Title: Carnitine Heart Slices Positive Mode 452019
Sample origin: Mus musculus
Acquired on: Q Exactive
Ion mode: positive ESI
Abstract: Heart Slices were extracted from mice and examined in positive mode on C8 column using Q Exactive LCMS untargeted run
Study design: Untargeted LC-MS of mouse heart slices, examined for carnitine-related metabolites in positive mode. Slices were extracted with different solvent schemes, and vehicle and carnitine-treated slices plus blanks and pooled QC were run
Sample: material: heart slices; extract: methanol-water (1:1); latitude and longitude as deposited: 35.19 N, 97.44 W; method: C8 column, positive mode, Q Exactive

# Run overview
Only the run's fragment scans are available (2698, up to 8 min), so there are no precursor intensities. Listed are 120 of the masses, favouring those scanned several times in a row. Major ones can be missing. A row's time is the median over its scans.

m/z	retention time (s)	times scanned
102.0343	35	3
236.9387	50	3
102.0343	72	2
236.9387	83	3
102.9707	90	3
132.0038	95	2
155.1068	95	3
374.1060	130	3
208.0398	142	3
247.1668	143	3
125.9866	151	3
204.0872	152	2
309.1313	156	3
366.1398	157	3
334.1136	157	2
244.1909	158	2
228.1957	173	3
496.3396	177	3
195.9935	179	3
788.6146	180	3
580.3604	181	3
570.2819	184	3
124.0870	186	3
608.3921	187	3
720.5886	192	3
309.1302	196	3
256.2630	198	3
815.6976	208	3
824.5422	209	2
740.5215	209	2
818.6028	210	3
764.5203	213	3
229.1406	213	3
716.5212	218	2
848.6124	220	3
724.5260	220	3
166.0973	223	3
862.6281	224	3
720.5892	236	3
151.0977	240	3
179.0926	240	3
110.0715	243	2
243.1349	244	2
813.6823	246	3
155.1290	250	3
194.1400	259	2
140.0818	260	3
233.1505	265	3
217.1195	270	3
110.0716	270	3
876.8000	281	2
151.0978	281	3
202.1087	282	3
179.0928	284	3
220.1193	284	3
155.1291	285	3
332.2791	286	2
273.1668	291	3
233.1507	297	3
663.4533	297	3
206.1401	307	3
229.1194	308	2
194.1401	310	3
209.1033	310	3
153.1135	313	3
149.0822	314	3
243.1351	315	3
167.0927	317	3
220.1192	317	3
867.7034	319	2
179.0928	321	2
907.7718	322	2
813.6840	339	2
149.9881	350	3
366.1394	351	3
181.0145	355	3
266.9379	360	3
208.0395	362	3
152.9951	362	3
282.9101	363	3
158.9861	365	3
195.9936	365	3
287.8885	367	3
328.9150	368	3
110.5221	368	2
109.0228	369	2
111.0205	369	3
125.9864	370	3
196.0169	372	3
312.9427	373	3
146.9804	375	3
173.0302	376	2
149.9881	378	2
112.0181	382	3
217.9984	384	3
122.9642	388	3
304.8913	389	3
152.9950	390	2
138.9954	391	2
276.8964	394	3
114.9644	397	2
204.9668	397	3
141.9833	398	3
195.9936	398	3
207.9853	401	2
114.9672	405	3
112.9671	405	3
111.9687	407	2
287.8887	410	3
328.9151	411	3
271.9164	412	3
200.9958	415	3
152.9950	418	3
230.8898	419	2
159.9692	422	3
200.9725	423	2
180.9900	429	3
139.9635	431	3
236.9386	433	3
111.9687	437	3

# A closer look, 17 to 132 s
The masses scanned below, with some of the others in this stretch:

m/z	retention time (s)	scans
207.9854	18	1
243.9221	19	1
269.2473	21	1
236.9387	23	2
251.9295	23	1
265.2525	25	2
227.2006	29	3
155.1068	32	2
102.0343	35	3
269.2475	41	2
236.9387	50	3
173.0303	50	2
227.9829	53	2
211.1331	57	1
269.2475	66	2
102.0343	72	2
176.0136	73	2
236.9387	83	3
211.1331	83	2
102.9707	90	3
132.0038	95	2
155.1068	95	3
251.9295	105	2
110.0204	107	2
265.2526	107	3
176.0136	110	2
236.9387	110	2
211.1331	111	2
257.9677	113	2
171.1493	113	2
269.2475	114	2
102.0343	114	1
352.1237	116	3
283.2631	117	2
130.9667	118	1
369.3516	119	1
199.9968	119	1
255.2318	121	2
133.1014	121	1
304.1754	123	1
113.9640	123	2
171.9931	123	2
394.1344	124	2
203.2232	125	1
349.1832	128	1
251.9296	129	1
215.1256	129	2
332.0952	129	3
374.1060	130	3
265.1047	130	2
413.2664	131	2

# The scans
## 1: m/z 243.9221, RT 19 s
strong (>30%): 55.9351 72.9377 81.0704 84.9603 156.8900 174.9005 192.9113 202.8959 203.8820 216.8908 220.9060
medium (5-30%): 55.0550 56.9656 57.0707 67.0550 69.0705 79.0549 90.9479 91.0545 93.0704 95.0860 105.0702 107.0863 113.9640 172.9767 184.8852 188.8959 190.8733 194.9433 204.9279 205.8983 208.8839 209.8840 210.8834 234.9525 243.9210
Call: Likely inorganic or metal-containing ion.

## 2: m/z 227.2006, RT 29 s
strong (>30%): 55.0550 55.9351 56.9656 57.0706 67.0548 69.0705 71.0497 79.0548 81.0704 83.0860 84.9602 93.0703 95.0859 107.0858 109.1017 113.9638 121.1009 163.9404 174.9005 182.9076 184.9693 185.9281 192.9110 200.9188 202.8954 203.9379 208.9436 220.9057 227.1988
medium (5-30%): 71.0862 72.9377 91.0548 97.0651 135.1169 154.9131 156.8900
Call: C14H27O2+; most likely C14H26O2 as [M+H]+. No structure assigned.
Peak formulas, by exact mass:
  55.0550 = C4H7+ (loss of C10H20O2)
  57.0706 = C4H9+ (loss of C10H18O2)
  67.0548 = C5H7+ (loss of C9H20O2)
  69.0705 = C5H9+ (loss of C9H18O2)
  71.0497 = C4H7O+ (loss of C10H20O)
  71.0862 = C5H11+ (loss of C9H16O2)
  79.0548 = C6H7+
  81.0704 = C6H9+ (loss of C8H18O2)
  83.0860 = C6H11+ (loss of C8H16O2)
  91.0548 = C7H7+
  93.0703 = C7H9+
  95.0859 = C7H11+ (loss of C7H16O2)
  97.0651 = C6H9O+ (loss of C8H18O)
  107.0858 = C8H11+
  109.1017 = C8H13+ (loss of C6H14O2)
  121.1009 = C9H13+
  227.1988 = C14H27O2+ (precursor)

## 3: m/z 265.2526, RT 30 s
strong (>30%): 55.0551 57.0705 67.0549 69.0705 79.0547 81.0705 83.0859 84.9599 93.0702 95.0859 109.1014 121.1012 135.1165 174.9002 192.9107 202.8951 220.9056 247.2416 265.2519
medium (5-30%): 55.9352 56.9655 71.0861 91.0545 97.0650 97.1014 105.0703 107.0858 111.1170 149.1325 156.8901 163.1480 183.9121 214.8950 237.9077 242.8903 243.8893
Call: The ion is C18H33O+. Likely class: Fatty Acyls.
Peak formulas, by exact mass:
  55.0551 = C4H7+
  57.0705 = C4H9+
  67.0549 = C5H7+ (loss of C13H26O)
  69.0705 = C5H9+ (loss of C13H24O)
  71.0861 = C5H11+ (loss of C13H22O)
  79.0547 = C6H7+ (loss of C12H26O)
  81.0705 = C6H9+ (loss of C12H24O)
  83.0859 = C6H11+ (loss of C12H22O)
  91.0545 = C7H7+
  93.0702 = C7H9+ (loss of C11H24O)
  95.0859 = C7H11+ (loss of C11H22O)
  97.0650 = C6H9O+ (loss of C12H24)
  97.1014 = C7H13+ (loss of C11H20O)
  105.0703 = C8H9+
  107.0858 = C8H11+ (loss of C10H22O)
  109.1014 = C8H13+ (loss of C10H20O)
  111.1170 = C8H15+ (loss of C10H18O)
  121.1012 = C9H13+ (loss of C9H20O)
  135.1165 = C10H15+ (loss of C8H18O)
  149.1325 = C11H17+ (loss of C7H16O)
  163.1480 = C12H19+ (loss of C6H14O)
  265.2519 = C18H33O+ (precursor)

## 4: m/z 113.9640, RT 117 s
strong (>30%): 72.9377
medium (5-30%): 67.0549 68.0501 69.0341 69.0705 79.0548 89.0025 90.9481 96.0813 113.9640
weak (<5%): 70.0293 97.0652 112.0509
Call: Reads as iron adduct ion (FeC2H4NO+). A better scan would help confirm this.

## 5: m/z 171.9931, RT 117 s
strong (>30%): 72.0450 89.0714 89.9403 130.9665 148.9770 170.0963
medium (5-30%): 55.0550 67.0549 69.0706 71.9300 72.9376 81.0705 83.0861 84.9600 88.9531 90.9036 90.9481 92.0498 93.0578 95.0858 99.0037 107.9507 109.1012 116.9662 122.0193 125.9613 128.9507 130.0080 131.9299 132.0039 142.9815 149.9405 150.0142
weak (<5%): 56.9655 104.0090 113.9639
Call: Likely inorganic or metal-containing ion. A better scan would help confirm this.

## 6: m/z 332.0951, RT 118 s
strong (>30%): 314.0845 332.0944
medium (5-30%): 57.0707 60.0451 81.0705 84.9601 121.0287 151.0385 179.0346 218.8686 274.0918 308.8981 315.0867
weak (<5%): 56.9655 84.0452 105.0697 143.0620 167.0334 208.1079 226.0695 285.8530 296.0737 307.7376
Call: Likely N-acetylneuraminate, CC(=O)NC1C(O)CC(O)(C(=O)O)OC1C(O)C(O)CO (C11H19NO9, [M+Na]+).
Structure candidates for C11H19NO9 [M+Na]+, most likely first:
  N-acetylneuraminate, CC(=O)NC1C(O)CC(O)(C(=O)O)OC1C(O)C(O)CO 78%
  something else 22%
Peak formulas, by exact mass:
  57.0707 = C4H9+
  60.0451 = C2H6NO+
  81.0705 = C6H9+
  84.0452 = C4H6NO+
  105.0697 = C8H9+
  121.0287 = C7H5O2+
  151.0385 = C8H7O3+
  179.0346 = C9H7O4+
  226.0695 = C8H13NNaO5+ (loss of C3H6O4)
  314.0845 = C11H17NNaO8+ (loss of H2O)
  332.0944 = C11H19NNaO9+ (precursor)

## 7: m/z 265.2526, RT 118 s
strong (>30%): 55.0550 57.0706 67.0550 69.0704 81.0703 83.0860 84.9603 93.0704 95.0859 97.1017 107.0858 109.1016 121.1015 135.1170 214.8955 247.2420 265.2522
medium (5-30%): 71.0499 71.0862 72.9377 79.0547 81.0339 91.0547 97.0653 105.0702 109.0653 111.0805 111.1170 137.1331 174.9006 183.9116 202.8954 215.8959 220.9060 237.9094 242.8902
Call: The ion is C18H33O+. Likely class: Fatty Acyls.
Peak formulas, by exact mass:
  55.0550 = C4H7+
  57.0706 = C4H9+
  67.0550 = C5H7+ (loss of C13H26O)
  69.0704 = C5H9+ (loss of C13H24O)
  71.0499 = C4H7O+ (loss of C14H26)
  71.0862 = C5H11+ (loss of C13H22O)
  79.0547 = C6H7+ (loss of C12H26O)
  81.0339 = C5H5O+ (loss of C13H28)
  81.0703 = C6H9+ (loss of C12H24O)
  83.0860 = C6H11+ (loss of C12H22O)
  91.0547 = C7H7+
  93.0704 = C7H9+ (loss of C11H24O)
  95.0859 = C7H11+ (loss of C11H22O)
  97.0653 = C6H9O+ (loss of C12H24)
  97.1017 = C7H13+ (loss of C11H20O)
  105.0702 = C8H9+
  107.0858 = C8H11+ (loss of C10H22O)
  109.0653 = C7H9O+ (loss of C11H24)
  109.1016 = C8H13+ (loss of C10H20O)
  111.0805 = C7H11O+ (loss of C11H22)
  111.1170 = C8H15+ (loss of C10H18O)
  121.1015 = C9H13+ (loss of C9H20O)
  135.1170 = C10H15+ (loss of C8H18O)
  137.1331 = C10H17+ (loss of C8H16O)
  247.2420 = C18H31+ (loss of H2O)
  265.2522 = C18H33O+ (precursor)

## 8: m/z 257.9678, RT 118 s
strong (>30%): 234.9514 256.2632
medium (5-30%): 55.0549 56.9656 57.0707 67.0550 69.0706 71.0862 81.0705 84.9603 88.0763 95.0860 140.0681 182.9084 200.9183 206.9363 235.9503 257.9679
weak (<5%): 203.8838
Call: Small ions: 57.0707 C4H9+, 55.0549 C4H7+.

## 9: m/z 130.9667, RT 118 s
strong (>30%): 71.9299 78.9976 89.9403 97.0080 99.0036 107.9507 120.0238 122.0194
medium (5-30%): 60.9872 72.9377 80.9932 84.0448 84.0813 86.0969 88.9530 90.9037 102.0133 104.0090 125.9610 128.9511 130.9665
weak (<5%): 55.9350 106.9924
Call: Reads as iron adduct ion (FeC2H5NO2+). A better scan would help confirm this.

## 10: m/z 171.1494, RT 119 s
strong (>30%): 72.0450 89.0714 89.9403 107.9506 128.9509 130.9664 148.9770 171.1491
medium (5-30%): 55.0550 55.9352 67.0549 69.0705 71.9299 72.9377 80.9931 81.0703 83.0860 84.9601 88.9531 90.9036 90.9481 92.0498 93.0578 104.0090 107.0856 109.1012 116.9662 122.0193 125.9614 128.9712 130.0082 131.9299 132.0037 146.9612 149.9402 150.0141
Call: Ion formula probably C9H19N2O+. A better scan would help confirm this. Some main peaks are unassigned, so the spectrum may be mixed.

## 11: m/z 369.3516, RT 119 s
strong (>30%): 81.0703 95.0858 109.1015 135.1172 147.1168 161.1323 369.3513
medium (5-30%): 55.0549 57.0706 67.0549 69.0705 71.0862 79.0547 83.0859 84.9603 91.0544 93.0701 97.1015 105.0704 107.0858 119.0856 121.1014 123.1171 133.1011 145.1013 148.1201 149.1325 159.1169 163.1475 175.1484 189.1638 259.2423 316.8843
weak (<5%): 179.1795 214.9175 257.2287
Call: The ion is C27H45+. Likely class: Steroids and steroid derivatives.
Peak formulas, by exact mass:
  55.0549 = C4H7+
  57.0706 = C4H9+
  67.0549 = C5H7+
  69.0705 = C5H9+
  71.0862 = C5H11+
  79.0547 = C6H7+
  81.0703 = C6H9+
  83.0859 = C6H11+
  91.0544 = C7H7+
  93.0701 = C7H9+
  95.0858 = C7H11+
  97.1015 = C7H13+
  105.0704 = C8H9+
  107.0858 = C8H11+
  109.1015 = C8H13+
  119.0856 = C9H11+
  121.1014 = C9H13+
  123.1171 = C9H15+
  133.1011 = C10H13+
  135.1172 = C10H15+
  145.1013 = C11H13+
  147.1168 = C11H15+
  149.1325 = C11H17+
  159.1169 = C12H15+
  161.1323 = C12H17+
  175.1484 = C13H19+ (loss of C14H26)
  179.1795 = C13H23+ (loss of C14H22)
  189.1638 = C14H21+ (loss of C13H24)
  259.2423 = C19H31+ (loss of C8H14)
  369.3513 = C27H45+ (precursor)

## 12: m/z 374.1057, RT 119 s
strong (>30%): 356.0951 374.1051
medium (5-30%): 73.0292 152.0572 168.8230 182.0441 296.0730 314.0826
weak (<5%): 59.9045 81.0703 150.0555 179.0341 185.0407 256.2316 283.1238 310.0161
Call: [M+Na]+ of C13H21NO10; a weak lead is CC(=O)NC1C(O)CC(O)(C(=O)O)OC1C(O)C(CO)OC(C)=O or something close to it.
Peak formulas, by exact mass:
  73.0292 = C3H5O2+
  81.0703 = C6H9+
  150.0555 = C8H8NO2+
  179.0341 = C9H7O4+
  356.0951 = C13H19NNaO9+ (loss of H2O)
  374.1051 = C13H21NNaO10+ (precursor)

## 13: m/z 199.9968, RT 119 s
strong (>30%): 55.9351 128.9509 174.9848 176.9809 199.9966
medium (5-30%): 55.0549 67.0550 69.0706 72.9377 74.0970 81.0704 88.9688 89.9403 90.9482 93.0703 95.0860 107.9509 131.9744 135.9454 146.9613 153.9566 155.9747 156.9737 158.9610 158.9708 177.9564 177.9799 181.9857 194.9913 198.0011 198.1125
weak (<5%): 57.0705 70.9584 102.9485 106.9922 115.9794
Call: Likely inorganic or metal-containing ion.

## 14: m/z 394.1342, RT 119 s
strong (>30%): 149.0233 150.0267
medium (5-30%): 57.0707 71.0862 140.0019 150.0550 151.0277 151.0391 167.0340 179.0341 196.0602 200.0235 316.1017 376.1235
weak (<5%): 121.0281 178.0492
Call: The ion is C15H24NO11+.
Peak formulas, by exact mass:
  57.0707 = C4H9+
  71.0862 = C5H11+
  121.0281 = C7H5O2+
  149.0233 = C8H5O3+
  150.0550 = C8H8NO2+
  151.0391 = C8H7O3+
  167.0340 = C8H7O4+
  179.0341 = C9H7O4+
  196.0602 = C9H10NO4+ (loss of C6H14O7)
  376.1235 = C15H22NO10+ (loss of H2O)

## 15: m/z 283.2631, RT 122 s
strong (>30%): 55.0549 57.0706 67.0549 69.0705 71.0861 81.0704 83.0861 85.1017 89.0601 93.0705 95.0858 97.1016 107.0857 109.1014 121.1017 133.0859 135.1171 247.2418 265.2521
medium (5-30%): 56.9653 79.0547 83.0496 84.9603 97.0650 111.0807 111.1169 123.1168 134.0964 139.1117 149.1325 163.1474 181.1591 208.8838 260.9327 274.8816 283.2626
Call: C18H35O2+; most likely C18H34O2 as [M+H]+. No structure assigned.
Peak formulas, by exact mass:
  55.0549 = C4H7+
  57.0706 = C4H9+
  67.0549 = C5H7+
  69.0705 = C5H9+
  71.0861 = C5H11+
  79.0547 = C6H7+
  81.0704 = C6H9+
  83.0496 = C5H7O+
  83.0861 = C6H11+
  85.1017 = C6H13+ (loss of C12H22O2)
  93.0705 = C7H9+
  95.0858 = C7H11+ (loss of C11H24O2)
  97.0650 = C6H9O+ (loss of C12H26O)
  97.1016 = C7H13+ (loss of C11H22O2)
  107.0857 = C8H11+
  109.1014 = C8H13+ (loss of C10H22O2)
  111.0807 = C7H11O+ (loss of C11H24O)
  111.1169 = C8H15+ (loss of C10H20O2)
  121.1017 = C9H13+
  123.1168 = C9H15+ (loss of C9H20O2)
  135.1171 = C10H15+
  139.1117 = C9H15O+ (loss of C9H20O)
  149.1325 = C11H17+
  181.1591 = C12H21O+ (loss of C6H14O)
  247.2418 = C18H31+ (loss of 2 H2O)
  283.2626 = C18H35O2+ (precursor)

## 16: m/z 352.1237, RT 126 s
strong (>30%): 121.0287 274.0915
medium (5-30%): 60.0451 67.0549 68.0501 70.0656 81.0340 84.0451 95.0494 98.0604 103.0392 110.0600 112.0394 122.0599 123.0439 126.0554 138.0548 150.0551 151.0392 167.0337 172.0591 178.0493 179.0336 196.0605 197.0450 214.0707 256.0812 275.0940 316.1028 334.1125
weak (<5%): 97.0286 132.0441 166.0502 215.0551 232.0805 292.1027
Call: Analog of Aceneuramic acid (CC(=O)NC(C(O)CC(=O)C(=O)O)C(O)C(O)C(O)CO); mass difference +42.0106, +C2H2O. That gives C13H21NO10 ([M+H]+). The link is tentative.
Peak formulas, by exact mass:
  60.0451 = C2H6NO+
  67.0549 = C5H7+
  68.0501 = C4H6N+
  81.0340 = C5H5O+
  84.0451 = C4H6NO+
  95.0494 = C6H7O+
  97.0286 = C5H5O2+
  98.0604 = C5H8NO+
  103.0392 = C4H7O3+
  110.0600 = C6H8NO+
  112.0394 = C5H6NO2+
  121.0287 = C7H5O2+
  122.0599 = C7H8NO+
  123.0439 = C7H7O2+
  126.0554 = C6H8NO2+
  132.0441 = C8H6NO+
  138.0548 = C7H8NO2+
  150.0551 = C8H8NO2+
  151.0392 = C8H7O3+
  166.0502 = C8H8NO3+
  167.0337 = C8H7O4+
  179.0336 = C9H7O4+
  214.0707 = C9H12NO5+ (loss of C4H10O5)
  215.0551 = C9H11O6+ (loss of C4H11NO4)
  292.1027 = C11H18NO8+ (loss of C2H4O2)
  316.1028 = C13H18NO8+ (loss of 2 H2O)

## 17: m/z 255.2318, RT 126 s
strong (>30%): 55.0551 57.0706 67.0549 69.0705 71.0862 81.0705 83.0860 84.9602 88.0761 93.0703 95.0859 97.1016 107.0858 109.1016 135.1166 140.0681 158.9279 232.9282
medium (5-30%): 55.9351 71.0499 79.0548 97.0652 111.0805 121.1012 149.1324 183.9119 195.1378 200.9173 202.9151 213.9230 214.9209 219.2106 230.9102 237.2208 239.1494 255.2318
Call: The ion is C16H31O2+.
Peak formulas, by exact mass:
  55.0551 = C4H7+
  57.0706 = C4H9+ (loss of C12H22O2)
  67.0549 = C5H7+ (loss of C11H24O2)
  69.0705 = C5H9+ (loss of C11H22O2)
  71.0499 = C4H7O+ (loss of C12H24O)
  71.0862 = C5H11+ (loss of C11H20O2)
  79.0548 = C6H7+
  81.0705 = C6H9+ (loss of C10H22O2)
  83.0860 = C6H11+ (loss of C10H20O2)
  93.0703 = C7H9+
  95.0859 = C7H11+ (loss of C9H20O2)
  97.0652 = C6H9O+ (loss of C10H22O)
  97.1016 = C7H13+ (loss of C9H18O2)
  107.0858 = C8H11+
  109.1016 = C8H13+ (loss of C8H18O2)
  111.0805 = C7H11O+ (loss of C9H20O)
  121.1012 = C9H13+
  135.1166 = C10H15+
  219.2106 = C16H27+ (loss of 2 H2O)
  255.2318 = C16H31O2+ (precursor)

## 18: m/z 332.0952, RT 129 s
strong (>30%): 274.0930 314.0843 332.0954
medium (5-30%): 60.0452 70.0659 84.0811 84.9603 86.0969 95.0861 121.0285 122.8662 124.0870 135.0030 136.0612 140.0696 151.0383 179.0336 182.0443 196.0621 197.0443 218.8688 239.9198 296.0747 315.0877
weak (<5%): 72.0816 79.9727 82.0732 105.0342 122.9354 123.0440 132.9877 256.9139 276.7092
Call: Ion formula probably C11H19NNaO9+.
Structure candidates for C11H19NO9 [M+Na]+, most likely first:
  Aceneuramic acid, CC(=O)NC(C(O)CC(=O)C(=O)O)C(O)C(O)C(O)CO 26%
  N-acetylneuraminate, CC(=O)NC1C(O)CC(O)(C(=O)O)OC1C(O)C(O)CO 6%
  something else 68%
Peak formulas, by exact mass:
  60.0452 = C2H6NO+
  70.0659 = C4H8N+
  72.0816 = C4H10N+
  84.0811 = C5H10N+
  86.0969 = C5H12N+
  95.0861 = C7H11+
  105.0342 = C7H5O+
  121.0285 = C7H5O2+
  123.0440 = C7H7O2+
  136.0612 = C4H10NO4+ (loss of C7H9NaO5)
  140.0696 = C5H11NNaO2+ (loss of C6H8O7)
  179.0336 = C9H7O4+
  197.0443 = C9H9O5+
  274.0930 = C11H16NO7+
  314.0843 = C11H17NNaO8+ (loss of H2O)
  332.0954 = C11H19NNaO9+ (precursor)

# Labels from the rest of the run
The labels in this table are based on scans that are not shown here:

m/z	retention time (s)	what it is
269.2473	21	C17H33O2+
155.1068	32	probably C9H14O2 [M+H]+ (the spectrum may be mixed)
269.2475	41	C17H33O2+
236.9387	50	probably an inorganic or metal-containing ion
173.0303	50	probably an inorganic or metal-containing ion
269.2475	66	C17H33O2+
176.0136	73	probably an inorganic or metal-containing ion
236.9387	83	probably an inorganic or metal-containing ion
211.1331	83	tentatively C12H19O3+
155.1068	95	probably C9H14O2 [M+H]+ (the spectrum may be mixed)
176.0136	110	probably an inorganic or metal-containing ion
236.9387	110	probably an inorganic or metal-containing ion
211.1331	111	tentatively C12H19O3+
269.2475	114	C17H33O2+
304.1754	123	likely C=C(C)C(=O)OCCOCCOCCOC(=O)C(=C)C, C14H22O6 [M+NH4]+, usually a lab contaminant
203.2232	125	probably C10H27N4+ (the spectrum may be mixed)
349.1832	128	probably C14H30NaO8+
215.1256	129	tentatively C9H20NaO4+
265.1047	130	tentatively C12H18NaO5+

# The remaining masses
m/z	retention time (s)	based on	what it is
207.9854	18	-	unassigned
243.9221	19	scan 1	probably an inorganic or metal-containing ion
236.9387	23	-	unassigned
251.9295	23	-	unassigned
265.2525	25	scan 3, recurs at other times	C18H33O+ (perhaps background, or a peak's tail)
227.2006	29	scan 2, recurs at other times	probably C14H26O2 [M+H]+ (perhaps background, or a peak's tail)
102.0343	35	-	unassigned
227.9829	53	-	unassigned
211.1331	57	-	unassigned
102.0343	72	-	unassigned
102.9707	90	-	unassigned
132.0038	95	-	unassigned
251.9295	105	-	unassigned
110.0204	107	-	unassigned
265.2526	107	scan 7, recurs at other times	C18H33O+ (perhaps background, or a peak's tail)
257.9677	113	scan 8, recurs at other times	unassigned (perhaps background, or a peak's tail)
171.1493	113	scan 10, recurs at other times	tentatively C9H19N2O+ (the spectrum may be mixed) (perhaps background, or a peak's tail)
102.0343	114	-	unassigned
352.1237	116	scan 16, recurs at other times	probably C13H21NO10 [M+H]+ (perhaps background, or a peak's tail)
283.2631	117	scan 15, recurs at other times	probably C18H34O2 [M+H]+ (perhaps background, or a peak's tail)
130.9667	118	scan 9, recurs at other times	probably an iron adduct ion (perhaps background, or a peak's tail)
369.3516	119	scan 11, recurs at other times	C27H45+ (perhaps background, or a peak's tail)
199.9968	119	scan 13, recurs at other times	probably an inorganic or metal-containing ion (perhaps background, or a peak's tail)
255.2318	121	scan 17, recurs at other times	C16H31O2+ (perhaps background, or a peak's tail)
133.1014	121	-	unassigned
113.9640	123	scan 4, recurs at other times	probably an iron adduct ion (perhaps background, or a peak's tail)
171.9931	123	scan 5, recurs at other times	probably an inorganic or metal-containing ion (perhaps background, or a peak's tail)
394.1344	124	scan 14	C15H24NO11+
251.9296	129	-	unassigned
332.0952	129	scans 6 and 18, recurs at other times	likely N-acetylneuraminate, C11H19NO9 [M+Na]+ (perhaps background, or a peak's tail)
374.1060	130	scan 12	tentatively CC(=O)NC1C(O)CC(O)(C(=O)O)OC1C(O)C(CO)OC(C)=O or an isomer, C13H21NO10 [M+Na]+
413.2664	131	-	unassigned